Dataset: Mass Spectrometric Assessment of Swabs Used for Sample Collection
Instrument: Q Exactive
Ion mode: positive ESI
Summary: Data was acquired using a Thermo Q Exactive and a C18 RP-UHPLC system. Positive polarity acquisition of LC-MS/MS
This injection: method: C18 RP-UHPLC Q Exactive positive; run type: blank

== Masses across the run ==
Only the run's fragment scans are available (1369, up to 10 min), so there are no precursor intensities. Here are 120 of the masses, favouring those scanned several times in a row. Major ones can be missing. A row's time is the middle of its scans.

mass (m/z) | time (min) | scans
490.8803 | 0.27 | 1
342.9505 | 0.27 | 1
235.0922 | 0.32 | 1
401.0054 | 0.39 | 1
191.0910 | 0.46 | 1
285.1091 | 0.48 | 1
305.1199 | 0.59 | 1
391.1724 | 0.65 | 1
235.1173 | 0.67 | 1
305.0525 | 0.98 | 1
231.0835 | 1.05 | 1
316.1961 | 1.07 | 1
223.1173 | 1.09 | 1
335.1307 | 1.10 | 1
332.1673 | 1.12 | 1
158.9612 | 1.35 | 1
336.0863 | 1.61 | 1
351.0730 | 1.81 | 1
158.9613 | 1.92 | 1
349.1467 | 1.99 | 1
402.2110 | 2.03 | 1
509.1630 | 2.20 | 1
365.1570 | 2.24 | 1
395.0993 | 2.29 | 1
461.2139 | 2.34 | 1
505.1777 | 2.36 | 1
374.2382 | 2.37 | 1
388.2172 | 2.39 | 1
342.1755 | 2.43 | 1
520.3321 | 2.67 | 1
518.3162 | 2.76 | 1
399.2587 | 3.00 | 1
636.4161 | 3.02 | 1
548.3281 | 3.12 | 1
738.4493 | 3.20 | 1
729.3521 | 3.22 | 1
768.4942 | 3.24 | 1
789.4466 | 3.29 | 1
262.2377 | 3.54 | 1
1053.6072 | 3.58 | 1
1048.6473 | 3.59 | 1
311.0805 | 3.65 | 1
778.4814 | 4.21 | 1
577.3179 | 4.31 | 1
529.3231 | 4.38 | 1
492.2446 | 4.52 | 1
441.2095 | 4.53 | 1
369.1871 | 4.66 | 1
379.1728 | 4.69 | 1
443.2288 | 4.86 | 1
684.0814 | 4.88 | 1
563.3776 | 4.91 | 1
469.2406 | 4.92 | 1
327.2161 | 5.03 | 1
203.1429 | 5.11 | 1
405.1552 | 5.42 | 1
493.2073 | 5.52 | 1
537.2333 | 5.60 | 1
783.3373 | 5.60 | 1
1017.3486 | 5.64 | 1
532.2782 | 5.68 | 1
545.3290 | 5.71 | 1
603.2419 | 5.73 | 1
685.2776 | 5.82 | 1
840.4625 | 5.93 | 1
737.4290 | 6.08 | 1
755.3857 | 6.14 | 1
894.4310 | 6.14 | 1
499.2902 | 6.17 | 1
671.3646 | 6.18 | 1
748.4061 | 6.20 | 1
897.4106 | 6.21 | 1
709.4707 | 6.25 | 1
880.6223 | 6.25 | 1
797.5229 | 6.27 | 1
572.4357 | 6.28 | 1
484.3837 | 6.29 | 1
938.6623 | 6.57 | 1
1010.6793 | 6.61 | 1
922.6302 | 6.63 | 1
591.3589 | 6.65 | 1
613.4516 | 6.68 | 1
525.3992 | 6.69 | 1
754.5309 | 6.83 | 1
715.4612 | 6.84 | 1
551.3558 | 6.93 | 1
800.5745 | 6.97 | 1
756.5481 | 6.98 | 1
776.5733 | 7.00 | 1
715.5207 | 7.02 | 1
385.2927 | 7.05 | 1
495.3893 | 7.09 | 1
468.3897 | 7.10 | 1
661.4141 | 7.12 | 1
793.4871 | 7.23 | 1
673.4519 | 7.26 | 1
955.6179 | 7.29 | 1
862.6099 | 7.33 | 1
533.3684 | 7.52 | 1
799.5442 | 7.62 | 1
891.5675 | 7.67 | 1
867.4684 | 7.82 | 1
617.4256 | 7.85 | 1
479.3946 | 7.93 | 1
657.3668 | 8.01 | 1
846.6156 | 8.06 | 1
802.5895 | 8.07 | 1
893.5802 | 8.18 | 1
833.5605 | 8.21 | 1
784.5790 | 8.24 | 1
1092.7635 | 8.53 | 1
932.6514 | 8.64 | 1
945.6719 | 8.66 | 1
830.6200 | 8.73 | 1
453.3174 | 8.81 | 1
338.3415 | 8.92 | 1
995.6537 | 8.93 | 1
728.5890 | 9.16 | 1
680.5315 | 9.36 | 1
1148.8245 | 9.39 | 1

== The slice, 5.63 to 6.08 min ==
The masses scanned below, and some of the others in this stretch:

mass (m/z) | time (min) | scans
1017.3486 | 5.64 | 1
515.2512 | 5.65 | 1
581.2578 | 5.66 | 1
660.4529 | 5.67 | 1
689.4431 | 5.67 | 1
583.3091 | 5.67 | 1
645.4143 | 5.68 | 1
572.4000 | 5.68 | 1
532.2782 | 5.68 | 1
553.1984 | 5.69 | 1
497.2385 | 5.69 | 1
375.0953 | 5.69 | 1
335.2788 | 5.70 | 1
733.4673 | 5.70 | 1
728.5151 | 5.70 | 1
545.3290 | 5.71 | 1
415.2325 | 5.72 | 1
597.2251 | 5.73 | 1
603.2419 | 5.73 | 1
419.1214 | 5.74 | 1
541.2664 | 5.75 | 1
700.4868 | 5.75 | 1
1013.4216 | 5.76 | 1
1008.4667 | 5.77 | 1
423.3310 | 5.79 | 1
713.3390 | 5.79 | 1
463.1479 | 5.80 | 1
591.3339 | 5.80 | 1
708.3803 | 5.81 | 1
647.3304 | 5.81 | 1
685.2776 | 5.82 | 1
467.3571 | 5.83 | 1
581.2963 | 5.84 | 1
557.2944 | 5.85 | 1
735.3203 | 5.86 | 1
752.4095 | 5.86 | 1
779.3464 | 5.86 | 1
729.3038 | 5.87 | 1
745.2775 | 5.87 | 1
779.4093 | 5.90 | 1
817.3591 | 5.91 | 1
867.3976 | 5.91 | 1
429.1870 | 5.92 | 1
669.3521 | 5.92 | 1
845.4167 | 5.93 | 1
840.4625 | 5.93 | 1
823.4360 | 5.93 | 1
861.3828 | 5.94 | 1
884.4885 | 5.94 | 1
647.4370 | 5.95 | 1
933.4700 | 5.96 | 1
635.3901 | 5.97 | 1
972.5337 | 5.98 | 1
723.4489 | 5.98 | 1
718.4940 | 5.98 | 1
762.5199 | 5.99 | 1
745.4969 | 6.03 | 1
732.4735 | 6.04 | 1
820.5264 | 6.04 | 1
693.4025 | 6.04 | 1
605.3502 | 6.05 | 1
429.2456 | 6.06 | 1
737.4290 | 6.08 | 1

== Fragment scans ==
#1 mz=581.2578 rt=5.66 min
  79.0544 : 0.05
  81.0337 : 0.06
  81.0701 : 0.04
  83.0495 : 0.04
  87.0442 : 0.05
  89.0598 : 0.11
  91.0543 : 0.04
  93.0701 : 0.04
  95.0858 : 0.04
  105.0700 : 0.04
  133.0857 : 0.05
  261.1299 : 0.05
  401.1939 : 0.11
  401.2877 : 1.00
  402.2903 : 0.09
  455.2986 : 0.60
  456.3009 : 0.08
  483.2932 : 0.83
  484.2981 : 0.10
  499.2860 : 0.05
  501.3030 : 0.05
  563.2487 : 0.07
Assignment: Precursor loses C6H12O6 to 401.1939. Fragments: 483.2932 C24H44NaO8+, 455.2986 C23H44NaO7+, 401.2877 C20H42NaO6+, 89.0598 C4H9O2+. Best ion formula, uncertain: C24H46NaO12S+.

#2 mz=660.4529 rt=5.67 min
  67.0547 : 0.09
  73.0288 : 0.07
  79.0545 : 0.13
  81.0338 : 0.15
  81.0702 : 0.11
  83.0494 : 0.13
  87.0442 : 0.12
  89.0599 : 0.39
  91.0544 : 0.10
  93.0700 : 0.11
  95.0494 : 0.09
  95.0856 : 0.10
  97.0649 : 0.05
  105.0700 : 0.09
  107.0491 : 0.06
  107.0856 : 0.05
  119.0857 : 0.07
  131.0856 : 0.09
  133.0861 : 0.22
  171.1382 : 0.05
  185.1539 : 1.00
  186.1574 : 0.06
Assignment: Tentatively CCCCCCCCC(=O)OCCOCCOCCOCCOCCOCCOCCOCCOCCOCCOCCO (C31H62O13, [M+NH4]+). A better scan would help confirm this.
Chance of each structure for C31H62O13 [M+NH4]+:
- CCCCCCCCC(=O)OCCOCCOCCOCCOCCOCCOCCOCCOCCOCCOCCO: 0.61
- not listed: 0.39

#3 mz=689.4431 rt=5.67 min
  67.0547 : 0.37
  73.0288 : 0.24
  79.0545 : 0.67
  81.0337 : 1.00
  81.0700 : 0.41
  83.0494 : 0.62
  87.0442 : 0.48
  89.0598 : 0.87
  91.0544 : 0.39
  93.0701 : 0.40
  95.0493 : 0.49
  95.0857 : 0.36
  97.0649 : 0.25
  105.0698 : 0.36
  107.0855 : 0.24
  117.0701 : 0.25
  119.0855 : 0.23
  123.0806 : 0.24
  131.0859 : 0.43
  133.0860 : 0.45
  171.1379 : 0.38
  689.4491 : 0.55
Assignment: Fragments with one fitting formula: 131.0859 C10H11+, 89.0598 C4H9O2+, 87.0442 C4H7O2+, 81.0700 C6H9+, 79.0545 C6H7+. Commonly read as 89.0598 (polyethylene glycol unit), though other structures fit. No formula scored well. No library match.

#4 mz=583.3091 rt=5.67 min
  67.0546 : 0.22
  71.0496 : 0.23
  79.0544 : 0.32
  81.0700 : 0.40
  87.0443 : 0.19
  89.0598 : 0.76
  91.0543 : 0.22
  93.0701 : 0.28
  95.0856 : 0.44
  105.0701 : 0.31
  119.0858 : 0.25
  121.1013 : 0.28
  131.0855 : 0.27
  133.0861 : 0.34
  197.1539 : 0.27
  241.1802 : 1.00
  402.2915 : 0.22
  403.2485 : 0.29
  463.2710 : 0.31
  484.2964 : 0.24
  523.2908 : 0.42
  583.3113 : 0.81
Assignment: Precursor loses C2H4O2 to 523.2908, C6H12O6 to 403.2485. Fragments with one fitting formula: 105.0701 C8H9+, 95.0856 C7H11+, 89.0598 C4H9O2+, 81.0700 C6H9+, 79.0544 C6H7+. Commonly read as 89.0598 (polyethylene glycol unit), though other structures fit. Candidate ion formulas, none certain: C30H47O11+ 0.22. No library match. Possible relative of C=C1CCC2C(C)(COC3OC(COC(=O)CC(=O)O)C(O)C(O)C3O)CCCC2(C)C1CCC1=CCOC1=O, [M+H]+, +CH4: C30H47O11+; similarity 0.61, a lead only.

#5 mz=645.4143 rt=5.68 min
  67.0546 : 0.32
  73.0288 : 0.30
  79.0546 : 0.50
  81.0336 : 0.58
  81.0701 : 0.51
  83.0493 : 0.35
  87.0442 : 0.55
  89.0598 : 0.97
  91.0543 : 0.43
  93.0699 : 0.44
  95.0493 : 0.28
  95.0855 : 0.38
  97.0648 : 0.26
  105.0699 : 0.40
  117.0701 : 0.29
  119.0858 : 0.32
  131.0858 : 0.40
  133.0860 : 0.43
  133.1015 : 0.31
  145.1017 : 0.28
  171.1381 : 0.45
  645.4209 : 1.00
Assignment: Fragments with one fitting formula: 93.0699 C7H9+, 89.0598 C4H9O2+, 87.0442 C4H7O2+, 81.0701 C6H9+, 79.0546 C6H7+. Commonly read as 89.0598 (polyethylene glycol unit), though other structures fit. No formula scored well. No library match.

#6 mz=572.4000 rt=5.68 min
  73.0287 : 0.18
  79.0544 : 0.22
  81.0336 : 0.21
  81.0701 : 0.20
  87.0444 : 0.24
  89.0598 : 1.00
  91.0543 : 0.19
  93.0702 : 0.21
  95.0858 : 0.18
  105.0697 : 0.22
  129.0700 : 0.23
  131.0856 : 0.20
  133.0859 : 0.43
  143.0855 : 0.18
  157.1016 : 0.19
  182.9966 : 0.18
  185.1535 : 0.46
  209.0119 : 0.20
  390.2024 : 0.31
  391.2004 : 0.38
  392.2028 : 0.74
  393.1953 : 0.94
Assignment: Tentatively CCCCCCCCC(=O)OCCOCCOCCOCCOCCOCCOCCOCCOCCO (C27H54O11, [M+NH4]+). A better scan would help confirm this.
Chance of each structure for C27H54O11 [M+NH4]+:
- CCCCCCCCC(=O)OCCOCCOCCOCCOCCOCCOCCOCCOCCO: 0.57
- not listed: 0.43

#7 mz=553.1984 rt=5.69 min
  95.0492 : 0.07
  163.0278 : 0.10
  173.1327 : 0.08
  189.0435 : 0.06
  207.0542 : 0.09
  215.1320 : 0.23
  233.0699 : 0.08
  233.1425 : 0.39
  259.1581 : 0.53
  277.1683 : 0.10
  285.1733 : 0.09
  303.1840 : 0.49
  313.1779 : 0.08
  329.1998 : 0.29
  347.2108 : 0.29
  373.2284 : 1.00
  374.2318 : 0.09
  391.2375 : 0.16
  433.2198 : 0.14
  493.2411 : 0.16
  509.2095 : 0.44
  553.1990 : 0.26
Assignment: Precursor loses CO2 to 509.2095. Fragments with one fitting formula: 173.1327 C13H17+. No formula scored well. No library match.

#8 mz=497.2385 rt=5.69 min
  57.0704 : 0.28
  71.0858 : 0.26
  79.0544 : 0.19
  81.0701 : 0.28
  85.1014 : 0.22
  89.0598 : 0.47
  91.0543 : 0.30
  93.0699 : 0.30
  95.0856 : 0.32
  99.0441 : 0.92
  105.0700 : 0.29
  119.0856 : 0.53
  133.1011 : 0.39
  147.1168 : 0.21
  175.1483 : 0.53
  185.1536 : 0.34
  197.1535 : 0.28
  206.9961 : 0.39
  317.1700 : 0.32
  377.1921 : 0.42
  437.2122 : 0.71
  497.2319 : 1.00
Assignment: Fragments with one fitting formula: 119.0856 C9H11+, 95.0856 C7H11+, 93.0699 C7H9+, 91.0543 C7H7+, 89.0598 C4H9O2+. Commonly read as 91.0543 (benzyl or tropylium), 89.0598 (polyethylene glycol unit), though other structures fit. No formula scored well. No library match.

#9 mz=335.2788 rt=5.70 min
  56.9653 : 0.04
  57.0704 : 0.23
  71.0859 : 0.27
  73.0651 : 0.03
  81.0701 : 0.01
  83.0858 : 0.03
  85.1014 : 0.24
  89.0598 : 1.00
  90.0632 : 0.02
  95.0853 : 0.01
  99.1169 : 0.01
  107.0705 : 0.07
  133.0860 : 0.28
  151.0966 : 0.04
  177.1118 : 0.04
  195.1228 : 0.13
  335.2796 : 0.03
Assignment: Assigned ions: 85.1014 C6H13+, 71.0859 C5H11+, 57.0704 C4H9+. Tentatively 2-[2-[2-(2-decoxyethoxy)ethoxy]ethoxy]ethanol, CCCCCCCCCCOCCOCCOCCOCCO or a related isomer (C18H38O5, [M+H]+).

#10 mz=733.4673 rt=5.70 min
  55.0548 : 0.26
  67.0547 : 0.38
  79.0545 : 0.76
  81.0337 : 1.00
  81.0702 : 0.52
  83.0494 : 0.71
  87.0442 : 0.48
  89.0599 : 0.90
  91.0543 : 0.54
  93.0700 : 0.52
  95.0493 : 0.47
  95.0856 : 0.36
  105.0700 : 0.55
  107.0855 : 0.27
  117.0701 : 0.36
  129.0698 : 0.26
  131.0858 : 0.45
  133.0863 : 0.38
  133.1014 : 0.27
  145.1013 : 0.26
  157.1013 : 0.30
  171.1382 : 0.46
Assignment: Fragments with one fitting formula: 105.0700 C8H9+, 91.0543 C7H7+, 89.0599 C4H9O2+, 81.0702 C6H9+, 79.0545 C6H7+. Commonly read as 91.0543 (benzyl or tropylium), 89.0599 (polyethylene glycol unit), though other structures fit. No formula scored well. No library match.

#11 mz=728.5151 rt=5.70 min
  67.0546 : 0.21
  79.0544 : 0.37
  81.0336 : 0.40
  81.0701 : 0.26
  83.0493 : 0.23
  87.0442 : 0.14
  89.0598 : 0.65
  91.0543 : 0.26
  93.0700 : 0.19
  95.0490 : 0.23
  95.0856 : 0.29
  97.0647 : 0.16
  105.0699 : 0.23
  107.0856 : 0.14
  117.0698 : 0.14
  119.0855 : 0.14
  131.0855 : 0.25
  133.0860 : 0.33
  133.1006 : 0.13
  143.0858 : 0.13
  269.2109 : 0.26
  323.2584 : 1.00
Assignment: Best ion formula, uncertain: C36H74NO13+. The call may need more than this one scan.
Chance of each structure for C36H70O13 [M+NH4]+:
- CCCCCCCCCC(=O)OCCOCCOCCOCCOCCOCCOCCOCCOCCOCCOC(=O)CCCCC: 0.09
- CCCCC(CC)C(=O)OCCOCCOCCOCCOCCOCCOCCOCCOCCOCCOC(=O)C(CC)CCCC: 0.06
- CCCCCCCC(=O)OCCOCCOCCOCCOCCOCCOCCOCCOCCOCCOC(=O)C(CC)CCCC: 0.03
- not listed: 0.82

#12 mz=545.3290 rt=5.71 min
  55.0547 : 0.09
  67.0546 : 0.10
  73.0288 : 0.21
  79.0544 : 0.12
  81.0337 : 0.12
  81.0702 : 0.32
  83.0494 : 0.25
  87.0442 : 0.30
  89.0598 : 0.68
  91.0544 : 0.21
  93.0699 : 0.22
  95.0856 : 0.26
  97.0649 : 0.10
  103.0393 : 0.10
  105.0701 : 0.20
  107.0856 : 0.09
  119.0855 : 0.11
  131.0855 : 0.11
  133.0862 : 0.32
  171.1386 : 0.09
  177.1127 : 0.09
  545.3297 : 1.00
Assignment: Fragments with one fitting formula: 95.0856 C7H11+, 89.0598 C4H9O2+, 87.0442 C4H7O2+, 83.0494 C5H7O+, 81.0702 C6H9+. Commonly read as 89.0598 (polyethylene glycol unit), though other structures fit. Candidate ion formulas, none certain: C28H49O10+ 0.19. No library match.

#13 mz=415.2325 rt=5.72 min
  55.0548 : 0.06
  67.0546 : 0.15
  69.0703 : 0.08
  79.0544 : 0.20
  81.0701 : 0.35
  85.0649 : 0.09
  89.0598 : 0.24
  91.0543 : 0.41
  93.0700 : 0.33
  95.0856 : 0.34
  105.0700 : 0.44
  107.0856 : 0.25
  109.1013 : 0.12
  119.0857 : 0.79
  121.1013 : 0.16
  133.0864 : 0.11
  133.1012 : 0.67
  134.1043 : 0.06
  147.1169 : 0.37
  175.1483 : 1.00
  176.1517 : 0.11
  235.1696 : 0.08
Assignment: Assigned ions: 175.1483 C13H19+, 147.1169 C11H15+, 119.0857 C9H11+, 105.0700 C8H9+, 91.0543 C7H7+, 81.0701 C6H9+. Likely formula C21H34O8 ([M+H]+, ion C21H35O8+).
Chance of each structure for C21H34O8 [M+H]+:
- CC(=O)OC(C)C=CC1=C(C)CC(OC2OC(CO)C(O)C(O)C2O)CC1(C)C (in silico): 0.11
- not listed: 0.89

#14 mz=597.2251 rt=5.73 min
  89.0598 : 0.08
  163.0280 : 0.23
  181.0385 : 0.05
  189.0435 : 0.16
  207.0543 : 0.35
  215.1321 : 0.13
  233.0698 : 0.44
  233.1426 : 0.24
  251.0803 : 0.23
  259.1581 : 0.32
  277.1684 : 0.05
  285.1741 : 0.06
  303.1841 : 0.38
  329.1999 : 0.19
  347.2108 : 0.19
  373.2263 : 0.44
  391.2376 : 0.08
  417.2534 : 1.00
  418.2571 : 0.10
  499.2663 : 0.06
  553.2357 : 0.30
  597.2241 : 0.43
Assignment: Precursor loses CO2 to 553.2357. Fragments with one fitting formula: 89.0598 C4H9O2+. No formula scored well. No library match.

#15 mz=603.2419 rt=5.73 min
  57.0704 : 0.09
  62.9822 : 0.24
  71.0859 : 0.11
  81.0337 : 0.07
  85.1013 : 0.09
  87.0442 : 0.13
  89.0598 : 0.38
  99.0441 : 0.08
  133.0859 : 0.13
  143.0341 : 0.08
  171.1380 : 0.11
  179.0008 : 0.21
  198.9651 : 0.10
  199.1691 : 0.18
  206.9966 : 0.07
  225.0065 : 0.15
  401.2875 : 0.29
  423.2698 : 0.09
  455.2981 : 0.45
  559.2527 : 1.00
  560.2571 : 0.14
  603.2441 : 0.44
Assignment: Precursor loses CO2 to 559.2527. Fragments with one fitting formula: 89.0598 C4H9O2+, 87.0442 C4H7O2+, 85.1013 C6H13+, 71.0859 C5H11+, 57.0704 C4H9+. Commonly read as 89.0598 (polyethylene glycol unit), though other structures fit. No formula scored well. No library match.

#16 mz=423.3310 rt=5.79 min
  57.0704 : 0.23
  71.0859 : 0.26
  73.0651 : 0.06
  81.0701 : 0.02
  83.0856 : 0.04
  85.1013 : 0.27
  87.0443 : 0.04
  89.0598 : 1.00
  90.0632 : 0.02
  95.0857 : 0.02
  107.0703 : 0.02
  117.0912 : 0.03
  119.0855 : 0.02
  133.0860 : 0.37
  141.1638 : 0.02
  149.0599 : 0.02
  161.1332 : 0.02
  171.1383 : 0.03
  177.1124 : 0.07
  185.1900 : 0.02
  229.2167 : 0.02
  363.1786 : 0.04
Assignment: Fragment formulas: 89.0598 C4H9O2+, 85.1013 C6H13+, 83.0856 C6H11+, 73.0651 C4H9O+, 71.0859 C5H11+, 57.0704 C4H9+. Tentatively CCCCCCCCCCOCCOCCOCCOCCOCCOCCO or a related isomer (C22H46O7, [M+H]+).

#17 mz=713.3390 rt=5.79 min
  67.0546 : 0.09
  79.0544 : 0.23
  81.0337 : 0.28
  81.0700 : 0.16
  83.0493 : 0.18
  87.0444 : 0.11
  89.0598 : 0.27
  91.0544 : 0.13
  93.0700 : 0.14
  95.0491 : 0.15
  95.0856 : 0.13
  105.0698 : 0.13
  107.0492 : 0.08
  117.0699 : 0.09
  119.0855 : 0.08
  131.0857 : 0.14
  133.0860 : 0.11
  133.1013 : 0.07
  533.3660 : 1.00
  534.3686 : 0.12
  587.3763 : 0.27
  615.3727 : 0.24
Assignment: Fragments with one fitting formula: 131.0857 C10H11+, 93.0700 C7H9+, 89.0598 C4H9O2+, 81.0700 C6H9+, 79.0544 C6H7+. Commonly read as 89.0598 (polyethylene glycol unit), though other structures fit. Candidate ion formulas, none certain: C36H57O10S2+ 0.30. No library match.

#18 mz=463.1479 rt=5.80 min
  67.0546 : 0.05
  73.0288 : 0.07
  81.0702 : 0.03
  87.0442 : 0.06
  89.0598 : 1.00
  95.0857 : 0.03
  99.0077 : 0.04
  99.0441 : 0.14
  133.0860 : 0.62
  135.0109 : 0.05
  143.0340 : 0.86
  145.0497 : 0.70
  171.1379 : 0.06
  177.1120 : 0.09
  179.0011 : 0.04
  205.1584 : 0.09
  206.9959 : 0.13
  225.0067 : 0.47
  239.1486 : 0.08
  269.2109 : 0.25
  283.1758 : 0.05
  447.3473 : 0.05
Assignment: Assigned ions: 145.0497 C6H9O4+, 143.0340 C6H7O4+, 89.0598 C4H9O2+. Tentatively O=C(O)CC(C(=O)OCCOCCOCCOCCOCCOCCO)S(=O)(=O)O or a related isomer (C16H30O13S, [M+H]+).
Chance of each structure for C16H30O13S [M+H]+:
- O=C(O)CC(C(=O)OCCOCCOCCOCCOCCOCCO)S(=O)(=O)O: 0.46
- O=C(CC(C(=O)O)S(=O)(=O)O)OCCOCCOCCOCCOCCOCCO (in silico): 0.03
- not listed: 0.51

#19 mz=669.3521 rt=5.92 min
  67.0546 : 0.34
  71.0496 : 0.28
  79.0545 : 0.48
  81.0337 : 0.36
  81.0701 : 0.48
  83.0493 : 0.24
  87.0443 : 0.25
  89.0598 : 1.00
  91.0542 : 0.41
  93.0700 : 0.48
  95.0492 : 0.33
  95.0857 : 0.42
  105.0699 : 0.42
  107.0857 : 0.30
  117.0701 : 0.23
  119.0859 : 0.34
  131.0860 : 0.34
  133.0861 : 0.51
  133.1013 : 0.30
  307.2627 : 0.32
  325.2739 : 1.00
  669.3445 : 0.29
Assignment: Fragments with one fitting formula: 105.0699 C8H9+, 93.0700 C7H9+, 89.0598 C4H9O2+, 81.0701 C6H9+, 79.0545 C6H7+. Commonly read as 89.0598 (polyethylene glycol unit), though other structures fit. Candidate ion formulas, none certain: C27H57O18+ 0.09. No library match.

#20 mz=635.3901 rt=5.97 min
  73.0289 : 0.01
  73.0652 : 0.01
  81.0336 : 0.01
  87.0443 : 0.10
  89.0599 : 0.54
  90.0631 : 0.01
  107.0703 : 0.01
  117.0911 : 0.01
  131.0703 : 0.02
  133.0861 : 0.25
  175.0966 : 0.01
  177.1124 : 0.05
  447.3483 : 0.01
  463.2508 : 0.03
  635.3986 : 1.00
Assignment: Fragments with one fitting formula: 89.0599 C4H9O2+, 87.0443 C4H7O2+. Commonly read as 89.0599 (polyethylene glycol unit), though other structures fit. Candidate ion formulas, none certain: C34H55N2O9+ 0.16. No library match.

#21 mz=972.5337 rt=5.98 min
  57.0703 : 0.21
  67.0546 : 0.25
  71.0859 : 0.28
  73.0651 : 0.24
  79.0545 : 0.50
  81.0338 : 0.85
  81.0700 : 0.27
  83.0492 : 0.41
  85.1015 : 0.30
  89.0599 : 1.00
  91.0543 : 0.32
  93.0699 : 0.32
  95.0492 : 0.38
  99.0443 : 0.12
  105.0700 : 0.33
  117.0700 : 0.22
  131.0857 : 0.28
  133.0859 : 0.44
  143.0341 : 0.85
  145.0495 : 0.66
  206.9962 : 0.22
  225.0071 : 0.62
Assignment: Fragments with one fitting formula: 105.0700 C8H9+, 91.0543 C7H7+, 89.0599 C4H9O2+, 81.0338 C5H5O+, 79.0545 C6H7+. Commonly read as 91.0543 (benzyl or tropylium), 89.0599 (polyethylene glycol unit), though other structures fit. No formula scored well. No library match.

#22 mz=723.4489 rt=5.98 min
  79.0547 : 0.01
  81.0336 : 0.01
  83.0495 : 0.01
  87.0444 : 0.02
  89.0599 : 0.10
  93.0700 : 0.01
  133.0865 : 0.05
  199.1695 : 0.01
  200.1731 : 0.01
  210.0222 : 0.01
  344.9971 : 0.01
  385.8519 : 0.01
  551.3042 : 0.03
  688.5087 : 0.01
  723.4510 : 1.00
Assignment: Tentatively CCCCCCCCCC(=O)OCCOCCOCCOCCOCCOCCOCCOCCOCCOCCOCCOCCO (C34H68O14, [M+Na]+). This ion alone may not settle the call.

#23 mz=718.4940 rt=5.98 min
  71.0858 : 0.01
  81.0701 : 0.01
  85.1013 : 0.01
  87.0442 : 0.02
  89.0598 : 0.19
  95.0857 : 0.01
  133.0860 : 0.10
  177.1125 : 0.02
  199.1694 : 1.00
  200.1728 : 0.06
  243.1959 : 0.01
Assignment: Appears at about the same time as scan 22, and together they fit one molecule, C34H68O14, as [M+Na]+ there and [M+NH4]+ here. Tentatively CCCCCCCCCC(=O)OCCOCCOCCOCCOCCOCCOCCOCCOCCOCCOCCOCCO (C34H68O14, [M+NH4]+).
Chance of each structure for C34H68O14 [M+NH4]+:
- CCCCCCCCCC(=O)OCCOCCOCCOCCOCCOCCOCCOCCOCCOCCOCCOCCO: 0.62
- not listed: 0.38

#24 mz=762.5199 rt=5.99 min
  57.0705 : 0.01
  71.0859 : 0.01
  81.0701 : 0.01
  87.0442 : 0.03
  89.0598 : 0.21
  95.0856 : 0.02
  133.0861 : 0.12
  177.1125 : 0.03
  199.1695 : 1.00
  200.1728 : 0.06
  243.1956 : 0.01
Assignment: Peaks explained: 199.1695 C12H23O2+, 89.0598 C4H9O2+. [M+NH4]+ of C36H72O15, probably CCCCCCCCCC(=O)OCCOCCOCCOCCOCCOCCOCCOCCOCCOCCOCCOCCOCCO.
Chance of each structure for C36H72O15 [M+NH4]+:
- CCCCCCCCCC(=O)OCCOCCOCCOCCOCCOCCOCCOCCOCCOCCOCCOCCOCCO: 0.72
- not listed: 0.28

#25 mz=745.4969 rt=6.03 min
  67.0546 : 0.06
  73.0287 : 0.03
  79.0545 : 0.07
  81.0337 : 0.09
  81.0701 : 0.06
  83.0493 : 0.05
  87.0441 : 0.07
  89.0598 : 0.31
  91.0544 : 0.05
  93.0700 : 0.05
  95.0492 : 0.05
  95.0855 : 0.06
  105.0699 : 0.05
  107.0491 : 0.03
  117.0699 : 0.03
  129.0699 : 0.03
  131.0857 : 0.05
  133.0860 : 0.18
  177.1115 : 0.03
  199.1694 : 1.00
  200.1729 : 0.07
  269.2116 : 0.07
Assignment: Appears at about the same time as scan 24, and the two masses fit one molecule, C36H72O15, as [M+NH4]+ there and [M+H]+ here. Fragments: 269.2116 C16H29O3+, 199.1694 C12H23O2+, 89.0598 C4H9O2+, 87.0441 C4H7O2+, 81.0337 C5H5O+, 79.0545 C6H7+. Tentatively CCCCCCCCCC(=O)OCCOCCOCCOCCOCCOCCOCCOCCOCCOCCOCCOCCOCCO or a related isomer (C36H72O15, [M+H]+).
Chance of each structure for C36H72O15 [M+H]+:
- CCCCCCCCCC(=O)OCCOCCOCCOCCOCCOCCOCCOCCOCCOCCOCCOCCOCCO: 0.26
- not listed: 0.74

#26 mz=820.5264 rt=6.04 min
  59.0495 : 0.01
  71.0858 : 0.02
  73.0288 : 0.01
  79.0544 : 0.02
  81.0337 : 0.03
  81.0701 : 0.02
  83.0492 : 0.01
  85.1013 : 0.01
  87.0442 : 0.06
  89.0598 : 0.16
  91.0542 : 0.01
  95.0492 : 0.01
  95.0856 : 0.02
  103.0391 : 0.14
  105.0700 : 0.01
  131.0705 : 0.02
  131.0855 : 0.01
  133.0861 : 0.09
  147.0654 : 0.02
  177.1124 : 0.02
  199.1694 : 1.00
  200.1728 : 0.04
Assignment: Fragments with one fitting formula: 103.0391 C4H7O3+, 89.0598 C4H9O2+, 87.0442 C4H7O2+. Commonly read as 89.0598 (polyethylene glycol unit), though other structures fit. No formula scored well. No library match.

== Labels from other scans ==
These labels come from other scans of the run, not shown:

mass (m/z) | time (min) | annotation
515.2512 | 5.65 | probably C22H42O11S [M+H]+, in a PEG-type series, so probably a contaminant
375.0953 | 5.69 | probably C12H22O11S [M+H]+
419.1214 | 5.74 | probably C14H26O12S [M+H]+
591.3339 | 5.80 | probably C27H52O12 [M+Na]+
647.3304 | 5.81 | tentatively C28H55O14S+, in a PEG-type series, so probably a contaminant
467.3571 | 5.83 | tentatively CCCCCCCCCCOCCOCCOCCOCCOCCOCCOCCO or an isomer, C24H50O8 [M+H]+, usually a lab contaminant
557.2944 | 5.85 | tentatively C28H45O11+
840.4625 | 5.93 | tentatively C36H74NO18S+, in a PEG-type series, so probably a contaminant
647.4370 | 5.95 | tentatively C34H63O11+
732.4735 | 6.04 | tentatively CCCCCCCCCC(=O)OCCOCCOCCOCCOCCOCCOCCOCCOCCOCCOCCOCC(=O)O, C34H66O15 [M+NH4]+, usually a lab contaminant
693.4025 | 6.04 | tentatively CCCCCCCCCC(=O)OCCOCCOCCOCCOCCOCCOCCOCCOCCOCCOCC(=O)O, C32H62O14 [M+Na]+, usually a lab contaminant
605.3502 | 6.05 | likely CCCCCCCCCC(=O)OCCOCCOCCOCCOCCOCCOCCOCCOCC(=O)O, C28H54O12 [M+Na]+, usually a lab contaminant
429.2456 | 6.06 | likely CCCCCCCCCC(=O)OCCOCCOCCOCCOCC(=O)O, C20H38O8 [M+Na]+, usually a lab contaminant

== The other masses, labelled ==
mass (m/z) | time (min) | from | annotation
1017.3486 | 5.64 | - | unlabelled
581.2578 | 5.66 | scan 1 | tentatively C24H46NaO12S+, in a PEG-type series, so probably a contaminant
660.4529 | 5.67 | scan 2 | tentatively CCCCCCCCC(=O)OCCOCCOCCOCCOCCOCCOCCOCCOCCOCCOCCO, C31H62O13 [M+NH4]+, usually a lab contaminant
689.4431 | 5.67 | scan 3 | unlabelled
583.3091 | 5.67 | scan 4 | unlabelled
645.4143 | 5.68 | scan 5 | unlabelled
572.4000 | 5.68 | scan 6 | tentatively CCCCCCCCC(=O)OCCOCCOCCOCCOCCOCCOCCOCCOCCO, C27H54O11 [M+NH4]+, usually a lab contaminant
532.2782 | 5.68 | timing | probably [M+NH4]+ of the molecule that gives 515.2512 (C22H42O11S), in a PEG-type series, so probably a contaminant
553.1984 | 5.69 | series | likely a PEG-type polymer or detergent, one of a series with steps of C2H4O
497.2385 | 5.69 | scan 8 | unlabelled
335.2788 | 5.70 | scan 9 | tentatively 2-[2-[2-(2-decoxyethoxy)ethoxy]ethoxy]ethanol or an isomer, C18H38O5 [M+H]+, usually a lab contaminant
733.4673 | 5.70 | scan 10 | unlabelled
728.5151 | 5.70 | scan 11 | tentatively C36H74NO13+
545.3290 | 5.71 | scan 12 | unlabelled
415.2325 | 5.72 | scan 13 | probably C21H34O8 [M+H]+
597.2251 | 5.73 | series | likely a PEG-type polymer or detergent, one of a series with steps of C2H4O
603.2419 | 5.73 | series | likely a PEG-type polymer or detergent, one of a series with steps of C2H4O
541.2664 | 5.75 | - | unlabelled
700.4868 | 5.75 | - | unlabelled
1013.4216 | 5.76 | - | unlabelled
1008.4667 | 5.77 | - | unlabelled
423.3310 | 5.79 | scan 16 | tentatively CCCCCCCCCCOCCOCCOCCOCCOCCOCCO or an isomer, C22H46O7 [M+H]+, usually a lab contaminant
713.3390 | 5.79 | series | likely a PEG-type polymer or detergent, one of a series with steps of C2H4O
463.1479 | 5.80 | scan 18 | tentatively O=C(O)CC(C(=O)OCCOCCOCCOCCOCCOCCO)S(=O)(=O)O or an isomer, C16H30O13S [M+H]+, usually a lab contaminant
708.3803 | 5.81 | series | likely a PEG-type polymer or detergent, one of a series with steps of C2H4O
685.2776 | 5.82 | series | likely a PEG-type polymer or detergent, one of a series with steps of C2H4O
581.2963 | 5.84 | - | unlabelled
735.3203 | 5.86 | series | likely a PEG-type polymer or detergent, one of a series with steps of C2H4O
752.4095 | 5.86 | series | likely a PEG-type polymer or detergent, one of a series with steps of C2H4O
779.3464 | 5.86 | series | likely a PEG-type polymer or detergent, one of a series with steps of C2H4O
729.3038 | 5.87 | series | likely a PEG-type polymer or detergent, one of a series with steps of C2H4O
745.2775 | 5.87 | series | likely a PEG-type polymer or detergent, one of a series with steps of C2H4O
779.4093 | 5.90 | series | likely a PEG-type polymer or detergent, one of a series with steps of C2H4O
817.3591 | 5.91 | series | likely a PEG-type polymer or detergent, one of a series with steps of C2H4O
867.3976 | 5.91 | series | likely a PEG-type polymer or detergent, one of a series with steps of C2H4O
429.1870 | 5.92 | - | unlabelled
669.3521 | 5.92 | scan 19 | unlabelled
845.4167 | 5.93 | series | likely a PEG-type polymer or detergent, one of a series with steps of C2H4O
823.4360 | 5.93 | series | likely a PEG-type polymer or detergent, one of a series with steps of C2H4O
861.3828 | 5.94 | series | likely a PEG-type polymer or detergent, one of a series with steps of C2H4O
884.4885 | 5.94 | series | likely a PEG-type polymer or detergent, one of a series with steps of C2H4O
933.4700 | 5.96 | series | likely a PEG-type polymer or detergent, one of a series with steps of C2H4O
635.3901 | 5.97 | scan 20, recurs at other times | unlabelled (perhaps background, or a peak's tail)
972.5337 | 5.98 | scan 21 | unlabelled
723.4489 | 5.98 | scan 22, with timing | probably [M+Na]+ of the molecule that gives 718.4940 (C34H68O14), usually a lab contaminant
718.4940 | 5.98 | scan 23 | tentatively CCCCCCCCCC(=O)OCCOCCOCCOCCOCCOCCOCCOCCOCCOCCOCCOCCO, C34H68O14 [M+NH4]+, usually a lab contaminant
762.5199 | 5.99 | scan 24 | likely CCCCCCCCCC(=O)OCCOCCOCCOCCOCCOCCOCCOCCOCCOCCOCCOCCOCCO, C36H72O15 [M+NH4]+, usually a lab contaminant
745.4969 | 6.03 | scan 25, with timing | probably [M+H]+ of the molecule that gives 762.5199 (C36H72O15), usually a lab contaminant
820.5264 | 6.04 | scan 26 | unlabelled
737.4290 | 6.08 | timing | probably [M+Na]+ of the molecule that gives 732.4735 (C34H66O15), usually a lab contaminant

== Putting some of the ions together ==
- At 5.65 min, 2 masses probably come from one molecule, C22H42O11S, in a PEG-type series, so probably a contaminant: 515.2512 [M+H]+ and 532.2782 [M+NH4]+.
- At 5.98 min, 2 masses probably come from one molecule, tentatively CCCCCCCCCC(=O)OCCOCCOCCOCCOCCOCCOCCOCCOCCOCCOCCOCCO (C34H68O14), usually a lab contaminant: 718.4940 [M+NH4]+ and 723.4489 [M+Na]+.
- At 5.99 min, 2 masses probably come from one molecule, likely CCCCCCCCCC(=O)OCCOCCOCCOCCOCCOCCOCCOCCOCCOCCOCCOCCOCCO (C36H72O15), usually a lab contaminant: 762.5199 [M+NH4]+ and 745.4969 [M+H]+.
- At 6.04 min, 2 masses probably come from one molecule, tentatively CCCCCCCCCC(=O)OCCOCCOCCOCCOCCOCCOCCOCCOCCOCCOCCOCC(=O)O (C34H66O15), usually a lab contaminant: 732.4735 [M+NH4]+ and 737.4290 [M+Na]+.